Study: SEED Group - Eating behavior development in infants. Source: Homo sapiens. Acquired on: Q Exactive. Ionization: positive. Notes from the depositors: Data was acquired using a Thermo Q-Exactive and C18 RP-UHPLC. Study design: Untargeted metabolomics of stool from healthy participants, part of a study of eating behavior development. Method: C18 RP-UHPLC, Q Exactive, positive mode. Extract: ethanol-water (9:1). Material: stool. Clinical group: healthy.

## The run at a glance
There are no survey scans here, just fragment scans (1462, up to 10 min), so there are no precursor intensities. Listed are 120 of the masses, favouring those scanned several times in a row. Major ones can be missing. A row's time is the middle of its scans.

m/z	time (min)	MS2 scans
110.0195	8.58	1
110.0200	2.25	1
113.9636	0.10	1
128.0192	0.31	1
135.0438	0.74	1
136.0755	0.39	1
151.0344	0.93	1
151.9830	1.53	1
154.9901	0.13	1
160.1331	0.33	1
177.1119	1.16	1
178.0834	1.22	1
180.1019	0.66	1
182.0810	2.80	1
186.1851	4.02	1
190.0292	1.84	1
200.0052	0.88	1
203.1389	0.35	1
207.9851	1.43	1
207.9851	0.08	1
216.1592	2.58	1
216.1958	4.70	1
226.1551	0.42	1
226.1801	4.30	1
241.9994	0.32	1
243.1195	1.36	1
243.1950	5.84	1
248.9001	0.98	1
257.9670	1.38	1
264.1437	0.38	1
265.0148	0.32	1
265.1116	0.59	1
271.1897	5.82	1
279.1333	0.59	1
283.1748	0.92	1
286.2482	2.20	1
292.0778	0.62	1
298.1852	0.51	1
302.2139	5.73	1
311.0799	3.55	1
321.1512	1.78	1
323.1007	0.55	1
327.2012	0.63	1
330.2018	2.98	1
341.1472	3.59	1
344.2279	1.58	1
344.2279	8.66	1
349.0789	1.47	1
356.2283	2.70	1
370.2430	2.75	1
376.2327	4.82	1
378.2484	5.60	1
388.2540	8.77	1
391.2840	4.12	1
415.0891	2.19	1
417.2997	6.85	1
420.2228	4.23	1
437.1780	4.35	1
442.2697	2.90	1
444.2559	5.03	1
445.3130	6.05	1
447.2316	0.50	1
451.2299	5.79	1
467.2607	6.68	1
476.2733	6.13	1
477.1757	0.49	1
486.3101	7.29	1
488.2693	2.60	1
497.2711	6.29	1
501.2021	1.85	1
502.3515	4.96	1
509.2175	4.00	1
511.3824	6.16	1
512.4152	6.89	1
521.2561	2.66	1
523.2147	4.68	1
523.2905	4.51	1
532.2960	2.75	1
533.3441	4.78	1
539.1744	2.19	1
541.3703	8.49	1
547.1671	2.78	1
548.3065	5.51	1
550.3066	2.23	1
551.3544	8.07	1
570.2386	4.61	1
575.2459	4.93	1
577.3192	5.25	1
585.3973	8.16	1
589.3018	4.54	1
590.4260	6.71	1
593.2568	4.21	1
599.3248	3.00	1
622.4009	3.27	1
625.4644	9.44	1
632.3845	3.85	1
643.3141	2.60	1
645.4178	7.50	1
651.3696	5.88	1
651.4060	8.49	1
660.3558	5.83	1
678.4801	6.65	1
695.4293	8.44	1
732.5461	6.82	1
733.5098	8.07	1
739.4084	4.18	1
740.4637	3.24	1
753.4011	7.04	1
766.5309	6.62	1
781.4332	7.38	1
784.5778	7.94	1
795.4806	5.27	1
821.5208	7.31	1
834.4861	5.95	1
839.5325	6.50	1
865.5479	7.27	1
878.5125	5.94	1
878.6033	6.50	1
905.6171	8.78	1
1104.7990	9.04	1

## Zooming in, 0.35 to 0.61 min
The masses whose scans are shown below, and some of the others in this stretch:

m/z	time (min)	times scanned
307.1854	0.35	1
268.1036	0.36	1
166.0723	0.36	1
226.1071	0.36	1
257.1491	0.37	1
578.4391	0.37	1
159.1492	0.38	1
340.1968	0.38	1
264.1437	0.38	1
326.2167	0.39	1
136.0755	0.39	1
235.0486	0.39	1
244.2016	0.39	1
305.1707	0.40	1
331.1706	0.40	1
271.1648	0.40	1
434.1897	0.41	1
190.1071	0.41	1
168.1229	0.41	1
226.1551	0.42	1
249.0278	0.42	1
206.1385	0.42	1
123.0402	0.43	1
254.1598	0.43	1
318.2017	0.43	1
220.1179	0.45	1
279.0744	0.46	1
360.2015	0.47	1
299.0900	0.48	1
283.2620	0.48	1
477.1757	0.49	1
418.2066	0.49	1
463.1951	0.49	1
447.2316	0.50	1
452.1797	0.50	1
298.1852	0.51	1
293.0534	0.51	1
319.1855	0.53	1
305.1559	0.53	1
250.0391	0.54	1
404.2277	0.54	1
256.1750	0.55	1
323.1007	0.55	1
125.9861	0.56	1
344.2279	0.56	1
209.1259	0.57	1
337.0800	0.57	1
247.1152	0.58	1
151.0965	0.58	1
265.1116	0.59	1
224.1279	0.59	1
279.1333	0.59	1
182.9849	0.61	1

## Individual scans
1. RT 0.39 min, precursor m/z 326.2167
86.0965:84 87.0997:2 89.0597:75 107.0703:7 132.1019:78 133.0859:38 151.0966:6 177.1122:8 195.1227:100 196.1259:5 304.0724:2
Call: Ion formula probably C14H32NO7+. Another ion of the same compound would help confirm this.
Peak assignments:
  86.0965 = C5H12N+
  89.0597 = C4H9O2+
  107.0703 = C4H11O3+
  132.1019 = C6H14NO2+
  151.0966 = C6H15O4+
  177.1122 = C8H17O4+
  195.1227 = C8H19O5+

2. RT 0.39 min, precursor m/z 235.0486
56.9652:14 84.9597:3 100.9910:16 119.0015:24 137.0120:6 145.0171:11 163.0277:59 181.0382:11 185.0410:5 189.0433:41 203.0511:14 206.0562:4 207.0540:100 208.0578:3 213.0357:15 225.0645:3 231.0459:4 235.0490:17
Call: Likely metal adduct ion.

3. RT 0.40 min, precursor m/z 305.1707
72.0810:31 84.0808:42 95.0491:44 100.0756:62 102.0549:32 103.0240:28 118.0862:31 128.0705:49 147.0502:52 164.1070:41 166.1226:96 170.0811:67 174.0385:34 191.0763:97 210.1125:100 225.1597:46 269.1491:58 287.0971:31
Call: Ion formula probably C13H25N2O6+. Another ion of the same compound would help confirm this.
Peak assignments:
  72.0810 = C4H10N+
  84.0808 = C5H10N+
  95.0491 = C6H7O+
  100.0756 = C5H10NO+
  102.0549 = C4H8NO2+
  118.0862 = C5H12NO2+
  128.0705 = C6H10NO2+
  164.1070 = C10H14NO+
  166.1226 = C10H16NO+
  170.0811 = C8H12NO3+
  210.1125 = C11H16NO3+
  225.1597 = C12H21N2O2+ (CH4O4 lost)
  269.1491 = C13H21N2O4+ (2 H2O lost)

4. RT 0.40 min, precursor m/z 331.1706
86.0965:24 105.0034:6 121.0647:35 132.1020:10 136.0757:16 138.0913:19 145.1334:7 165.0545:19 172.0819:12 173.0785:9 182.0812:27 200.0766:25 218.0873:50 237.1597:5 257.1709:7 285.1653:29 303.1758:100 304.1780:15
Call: Precursor loses CO to 303.1758, CH2O2 to 285.1653. By mass alone: 132.1020 C6H14NO2+, 121.0647 C8H9O+, 86.0965 C5H12N+.

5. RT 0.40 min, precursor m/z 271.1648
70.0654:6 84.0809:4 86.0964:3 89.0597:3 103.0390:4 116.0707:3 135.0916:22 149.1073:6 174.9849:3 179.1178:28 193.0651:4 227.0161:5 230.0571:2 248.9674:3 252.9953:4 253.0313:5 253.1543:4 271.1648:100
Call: Ion formula probably C13H23N2O4+.
Peak assignments:
  70.0654 = C4H8N+
  84.0809 = C5H10N+
  86.0964 = C5H12N+
  89.0597 = C4H9O2+
  103.0390 = C4H7O3+
  116.0707 = C5H10NO2+
  135.0916 = C8H11N2+
  149.1073 = C9H13N2+
  179.1178 = C10H15N2O+ (C3H8O3 lost)
  253.1543 = C13H21N2O3+ (H2O lost)
  271.1648 = precursor

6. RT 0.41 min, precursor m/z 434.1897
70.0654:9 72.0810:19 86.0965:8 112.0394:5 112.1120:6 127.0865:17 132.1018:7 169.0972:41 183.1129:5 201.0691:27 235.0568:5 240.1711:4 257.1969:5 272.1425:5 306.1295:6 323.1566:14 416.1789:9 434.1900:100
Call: C17H32N5O4S2+; most likely C17H31N5O4S2 as [M+H]+. No structure assigned.
Peak assignments:
  70.0654 = C4H8N+
  72.0810 = C4H10N+
  86.0965 = C5H12N+
  112.0394 = C5H6NO2+
  112.1120 = C7H14N+
  127.0865 = C6H11N2O+
  132.1018 = C6H14NO2+
  169.0972 = C8H13N2O2+
  183.1129 = C9H15N2O2+
  240.1711 = C12H22N3O2+
  257.1969 = C12H25N4O2+
  272.1425 = C12H22N3O2S+
  306.1295 = C12H24N3O2S2+
  323.1566 = C12H27N4O2S2+
  416.1789 = C17H30N5O3S2+ (H2O lost)
  434.1900 = precursor

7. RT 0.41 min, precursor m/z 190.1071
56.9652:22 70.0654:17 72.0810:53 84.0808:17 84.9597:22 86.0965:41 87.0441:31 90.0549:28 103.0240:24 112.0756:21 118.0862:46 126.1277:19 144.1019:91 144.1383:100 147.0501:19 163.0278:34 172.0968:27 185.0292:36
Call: The ion is C8H16NO4+.
Peak assignments:
  70.0654 = C4H8N+
  72.0810 = C4H10N+
  84.0808 = C5H10N+
  86.0965 = C5H12N+
  87.0441 = C4H7O2+
  90.0549 = C3H8NO2+
  112.0756 = C6H10NO+ (C2H6O3 lost)
  118.0862 = C5H12NO2+ (C3H4O2 lost)
  144.1019 = C7H14NO2+ (CH2O2 lost)
  172.0968 = C8H14NO3+ (H2O lost)

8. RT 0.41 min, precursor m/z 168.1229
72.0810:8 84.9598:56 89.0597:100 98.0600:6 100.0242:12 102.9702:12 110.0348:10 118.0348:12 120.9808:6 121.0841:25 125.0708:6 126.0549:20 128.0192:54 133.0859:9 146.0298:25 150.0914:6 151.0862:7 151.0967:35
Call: [M+NH4]+ of C6H14O4; best candidate, uncertain: Triethylene glycol, OCCOCCOCCO. Some main peaks are unassigned, so the spectrum may be mixed.

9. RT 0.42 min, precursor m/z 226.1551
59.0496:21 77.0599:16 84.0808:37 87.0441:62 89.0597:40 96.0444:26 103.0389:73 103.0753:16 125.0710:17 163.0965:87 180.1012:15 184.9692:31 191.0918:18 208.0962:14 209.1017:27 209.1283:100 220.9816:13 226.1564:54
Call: Precursor loses NH3 to 209.1283. By mass alone: 125.0710 C6H9N2O+, 103.0753 C5H11O2+, 96.0444 C5H6NO+, 89.0597 C4H9O2+, 87.0441 C4H7O2+, 84.0808 C5H10N+, 77.0599 C3H9O2+, 59.0496 C3H7O+.

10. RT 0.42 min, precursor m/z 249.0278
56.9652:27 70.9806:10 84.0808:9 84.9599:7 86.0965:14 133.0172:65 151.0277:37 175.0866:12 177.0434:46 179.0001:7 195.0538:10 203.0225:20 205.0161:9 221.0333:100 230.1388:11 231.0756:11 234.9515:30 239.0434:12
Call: Probably not a sample metabolite as such: calcium adduct ion, CaC7H13O7+.

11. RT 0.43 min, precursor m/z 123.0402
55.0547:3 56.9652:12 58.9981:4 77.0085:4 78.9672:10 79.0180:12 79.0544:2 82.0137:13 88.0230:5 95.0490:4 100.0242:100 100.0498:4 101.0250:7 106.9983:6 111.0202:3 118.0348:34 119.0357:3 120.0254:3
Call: Probably not a sample metabolite as such: magnesium adduct ion, MgC4H7N2O+.

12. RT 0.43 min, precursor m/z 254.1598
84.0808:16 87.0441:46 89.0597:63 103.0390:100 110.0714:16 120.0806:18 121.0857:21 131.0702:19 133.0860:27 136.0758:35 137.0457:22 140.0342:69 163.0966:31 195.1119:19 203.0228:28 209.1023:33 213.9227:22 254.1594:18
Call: Ion formula probably C11H20N5O2+. This scan alone may not settle the call.

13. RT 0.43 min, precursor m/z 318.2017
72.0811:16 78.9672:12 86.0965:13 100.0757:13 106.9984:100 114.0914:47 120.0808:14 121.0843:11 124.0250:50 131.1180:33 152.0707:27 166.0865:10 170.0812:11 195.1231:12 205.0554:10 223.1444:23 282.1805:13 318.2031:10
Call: C14H28N3O5+; most likely C14H27N3O5 as [M+H]+. No structure assigned. This scan alone may not settle the call.
Peak assignments:
  72.0811 = C4H10N+
  86.0965 = C5H12N+
  100.0757 = C5H10NO+
  106.9984 = C2H3O5+
  114.0914 = C6H12NO+
  120.0808 = C8H10N+
  124.0250 = C2H6NO5+
  131.1180 = C6H15N2O+
  152.0707 = C8H10NO2+
  166.0865 = C9H12NO2+
  170.0812 = C8H12NO3+
  195.1231 = C8H19O5+
  223.1444 = C12H19N2O2+
  282.1805 = C14H24N3O3+ (2 H2O lost)
  318.2031 = precursor

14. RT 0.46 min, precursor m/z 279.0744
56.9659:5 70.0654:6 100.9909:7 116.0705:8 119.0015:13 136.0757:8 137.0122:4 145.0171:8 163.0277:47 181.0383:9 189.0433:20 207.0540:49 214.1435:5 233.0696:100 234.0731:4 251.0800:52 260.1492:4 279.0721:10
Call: Precursor loses CO to 251.0800, CH2O2 to 233.0696. By mass alone: 136.0757 C8H10NO+, 116.0705 C5H10NO2+, 70.0654 C4H8N+.

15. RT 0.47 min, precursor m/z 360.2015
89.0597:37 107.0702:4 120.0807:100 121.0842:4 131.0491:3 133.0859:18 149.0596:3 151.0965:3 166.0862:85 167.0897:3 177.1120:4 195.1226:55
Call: Tentative formulas, best first: C17H30NO7+, score 0.88. Assuming C17H30NO7+: fragments: 195.1226 C8H19O5+, 166.0862 C9H12NO2+, 89.0597 C4H9O2+.

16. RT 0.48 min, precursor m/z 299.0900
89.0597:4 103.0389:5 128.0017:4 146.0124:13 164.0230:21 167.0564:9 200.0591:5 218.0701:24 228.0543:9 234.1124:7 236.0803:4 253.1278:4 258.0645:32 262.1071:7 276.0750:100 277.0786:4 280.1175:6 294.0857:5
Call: Likely metal adduct ion.

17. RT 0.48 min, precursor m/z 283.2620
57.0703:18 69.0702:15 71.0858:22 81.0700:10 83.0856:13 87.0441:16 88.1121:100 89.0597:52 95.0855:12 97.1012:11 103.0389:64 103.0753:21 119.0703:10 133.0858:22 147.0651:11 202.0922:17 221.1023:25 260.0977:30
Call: Ion formula probably C18H35O2+. This scan alone may not settle the call. Some main peaks are unassigned, so the spectrum may be mixed.

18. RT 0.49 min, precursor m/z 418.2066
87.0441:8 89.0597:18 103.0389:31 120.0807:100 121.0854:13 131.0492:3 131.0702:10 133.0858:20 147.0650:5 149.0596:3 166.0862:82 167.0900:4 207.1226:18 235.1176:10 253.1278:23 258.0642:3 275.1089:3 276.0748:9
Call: Tentative formulas, best first: C19H32NO9+, score 0.80. The first would be C19H28O9 as [M+NH4]+. Assuming C19H32NO9+: peaks explained: 253.1278 C10H21O7+, 235.1176 C10H19O6+, 207.1226 C9H19O5+, 166.0862 C9H12NO2+, 147.0650 C6H11O4+, 131.0702 C6H11O3+, 103.0389 C4H7O3+, 89.0597 C4H9O2+, 87.0441 C4H7O2+.

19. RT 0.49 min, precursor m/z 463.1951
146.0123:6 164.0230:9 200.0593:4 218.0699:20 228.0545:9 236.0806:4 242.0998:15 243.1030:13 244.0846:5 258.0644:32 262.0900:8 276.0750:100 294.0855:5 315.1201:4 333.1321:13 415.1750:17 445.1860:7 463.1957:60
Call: Tentative formulas, best first: C18H32N4O8P+, score 0.12.

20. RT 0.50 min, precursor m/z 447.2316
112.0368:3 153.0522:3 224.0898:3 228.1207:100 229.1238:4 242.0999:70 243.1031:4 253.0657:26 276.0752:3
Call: Unknown.

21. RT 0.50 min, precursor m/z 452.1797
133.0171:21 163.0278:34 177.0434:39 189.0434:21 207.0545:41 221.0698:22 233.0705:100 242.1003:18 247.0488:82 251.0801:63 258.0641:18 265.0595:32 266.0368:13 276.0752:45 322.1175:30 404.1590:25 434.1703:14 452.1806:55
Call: Likely metal adduct ion.

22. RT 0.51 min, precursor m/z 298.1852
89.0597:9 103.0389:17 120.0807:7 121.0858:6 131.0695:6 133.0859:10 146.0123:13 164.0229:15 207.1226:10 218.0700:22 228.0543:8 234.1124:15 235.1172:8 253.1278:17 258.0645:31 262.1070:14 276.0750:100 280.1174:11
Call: The ion is C12H28NO7+. This scan alone may not settle the call. Some main peaks are unassigned, so the spectrum may be mixed.

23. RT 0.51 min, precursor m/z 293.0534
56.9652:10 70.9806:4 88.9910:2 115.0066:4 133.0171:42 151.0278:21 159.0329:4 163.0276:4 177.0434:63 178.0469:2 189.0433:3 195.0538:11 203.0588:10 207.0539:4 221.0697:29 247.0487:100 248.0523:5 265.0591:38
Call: Probably not a sample metabolite as such: calcium adduct ion, CaC9H17O8+.

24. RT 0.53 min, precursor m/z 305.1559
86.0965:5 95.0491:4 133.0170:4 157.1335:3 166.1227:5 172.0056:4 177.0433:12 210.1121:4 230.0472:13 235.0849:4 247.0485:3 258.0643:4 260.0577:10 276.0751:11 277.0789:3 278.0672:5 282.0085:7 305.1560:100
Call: By mass alone: 95.0491 C6H7O+, 86.0965 C5H12N+.

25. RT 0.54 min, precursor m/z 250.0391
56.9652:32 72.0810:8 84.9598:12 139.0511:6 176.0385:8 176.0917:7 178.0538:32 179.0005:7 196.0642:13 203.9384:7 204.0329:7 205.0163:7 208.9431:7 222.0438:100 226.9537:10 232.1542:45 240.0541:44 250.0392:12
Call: Probably not a sample metabolite as such: calcium adduct ion, CaC10H12NO4+.

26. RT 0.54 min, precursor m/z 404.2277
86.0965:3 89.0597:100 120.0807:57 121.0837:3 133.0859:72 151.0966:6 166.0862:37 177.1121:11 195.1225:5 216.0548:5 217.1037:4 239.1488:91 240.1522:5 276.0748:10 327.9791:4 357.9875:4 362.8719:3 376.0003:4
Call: Tentative formulas, best first: C19H34NO8+, score 0.60. The first would be C19H30O8 as [M+NH4]+. Assuming C19H34NO8+: fragments: 239.1488 C10H23O6+, 195.1225 C8H19O5+, 177.1121 C8H17O4+, 166.0862 C9H12NO2+, 151.0966 C6H15O4+, 89.0597 C4H9O2+.

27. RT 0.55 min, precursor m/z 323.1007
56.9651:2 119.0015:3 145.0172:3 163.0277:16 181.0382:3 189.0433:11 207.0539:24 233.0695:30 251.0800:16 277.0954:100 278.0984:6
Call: Likely metal adduct ion.

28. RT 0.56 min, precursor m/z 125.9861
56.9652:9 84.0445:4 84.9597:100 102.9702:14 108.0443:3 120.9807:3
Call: Probably not a sample metabolite as such: calcium adduct ion, CaC3H4NO2+.

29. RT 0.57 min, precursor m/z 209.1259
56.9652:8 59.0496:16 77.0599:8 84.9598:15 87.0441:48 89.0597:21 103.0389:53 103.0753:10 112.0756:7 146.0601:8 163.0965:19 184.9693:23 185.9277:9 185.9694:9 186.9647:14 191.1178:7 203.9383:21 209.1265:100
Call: Likely N-(5-acetamidopentyl)acetamide, CC(=O)NCCCCCNC(C)=O (C9H18N2O2, [M+Na]+). Likely class: Carboxylic acids and derivatives. Another ion of the same compound would help confirm this.
Peak assignments:
  59.0496 = C3H7O+
  77.0599 = C3H9O2+
  87.0441 = C4H7O2+
  103.0753 = C5H11O2+
  112.0756 = C6H10NO+ (C3H8NNaO lost)
  209.1265 = precursor

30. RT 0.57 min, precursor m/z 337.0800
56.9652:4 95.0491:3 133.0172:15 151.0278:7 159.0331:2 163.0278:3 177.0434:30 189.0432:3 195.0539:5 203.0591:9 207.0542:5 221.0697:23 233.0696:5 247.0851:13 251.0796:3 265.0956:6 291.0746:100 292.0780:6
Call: Likely metal adduct ion.

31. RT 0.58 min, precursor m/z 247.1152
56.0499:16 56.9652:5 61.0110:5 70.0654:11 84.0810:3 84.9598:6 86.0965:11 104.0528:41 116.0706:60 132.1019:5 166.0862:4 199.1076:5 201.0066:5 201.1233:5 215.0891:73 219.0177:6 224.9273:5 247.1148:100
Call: Precursor loses CH4O to 215.0891. By mass alone: 116.0706 C5H10NO2+, 86.0965 C5H12N+, 70.0654 C4H8N+, 56.0499 C3H6N+.

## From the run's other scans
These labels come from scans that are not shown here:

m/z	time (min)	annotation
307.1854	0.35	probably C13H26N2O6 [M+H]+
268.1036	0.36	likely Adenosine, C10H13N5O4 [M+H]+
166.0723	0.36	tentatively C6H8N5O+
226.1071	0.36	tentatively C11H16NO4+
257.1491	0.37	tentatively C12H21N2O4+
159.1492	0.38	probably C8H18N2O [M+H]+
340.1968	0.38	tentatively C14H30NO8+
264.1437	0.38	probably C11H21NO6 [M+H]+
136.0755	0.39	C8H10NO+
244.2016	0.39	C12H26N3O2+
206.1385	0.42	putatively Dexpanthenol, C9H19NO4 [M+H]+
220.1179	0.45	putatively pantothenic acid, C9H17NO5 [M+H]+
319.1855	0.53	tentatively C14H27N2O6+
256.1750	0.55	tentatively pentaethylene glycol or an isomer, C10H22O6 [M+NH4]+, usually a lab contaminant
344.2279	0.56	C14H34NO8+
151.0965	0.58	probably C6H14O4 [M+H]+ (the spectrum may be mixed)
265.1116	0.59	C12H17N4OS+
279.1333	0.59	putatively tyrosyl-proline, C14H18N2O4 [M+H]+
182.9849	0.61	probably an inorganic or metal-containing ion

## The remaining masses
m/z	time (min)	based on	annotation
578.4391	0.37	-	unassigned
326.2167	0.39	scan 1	tentatively C14H32NO7+
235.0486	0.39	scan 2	probably a metal adduct ion
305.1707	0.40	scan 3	tentatively C13H25N2O6+
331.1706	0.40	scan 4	unassigned
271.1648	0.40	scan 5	tentatively C13H23N2O4+
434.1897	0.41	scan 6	probably C17H31N5O4S2 [M+H]+
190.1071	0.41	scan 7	C8H16NO4+
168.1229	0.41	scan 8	tentatively Triethylene glycol, C6H14O4 [M+NH4]+ (the spectrum may be mixed), usually a lab contaminant
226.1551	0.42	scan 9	unassigned
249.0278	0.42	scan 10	probably a calcium adduct ion
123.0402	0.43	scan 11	probably a magnesium adduct ion
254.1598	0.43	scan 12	tentatively C11H20N5O2+
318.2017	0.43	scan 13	probably C14H27N3O5 [M+H]+
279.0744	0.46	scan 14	unassigned
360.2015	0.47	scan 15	unassigned
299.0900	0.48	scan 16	probably a metal adduct ion
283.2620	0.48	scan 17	tentatively C18H35O2+ (the spectrum may be mixed)
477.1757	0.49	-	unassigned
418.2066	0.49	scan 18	unassigned
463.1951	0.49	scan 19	unassigned
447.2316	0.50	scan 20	unassigned
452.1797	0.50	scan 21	probably a metal adduct ion
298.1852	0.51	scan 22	probably C12H28NO7+ (the spectrum may be mixed)
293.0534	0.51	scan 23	probably a calcium adduct ion
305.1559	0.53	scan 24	unassigned
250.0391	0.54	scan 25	probably a calcium adduct ion
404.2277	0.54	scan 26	unassigned
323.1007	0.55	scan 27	probably a metal adduct ion
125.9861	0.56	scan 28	probably a calcium adduct ion
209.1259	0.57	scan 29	likely N-(5-acetamidopentyl)acetamide, C9H18N2O2 [M+Na]+
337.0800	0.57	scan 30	probably a metal adduct ion
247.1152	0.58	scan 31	unassigned
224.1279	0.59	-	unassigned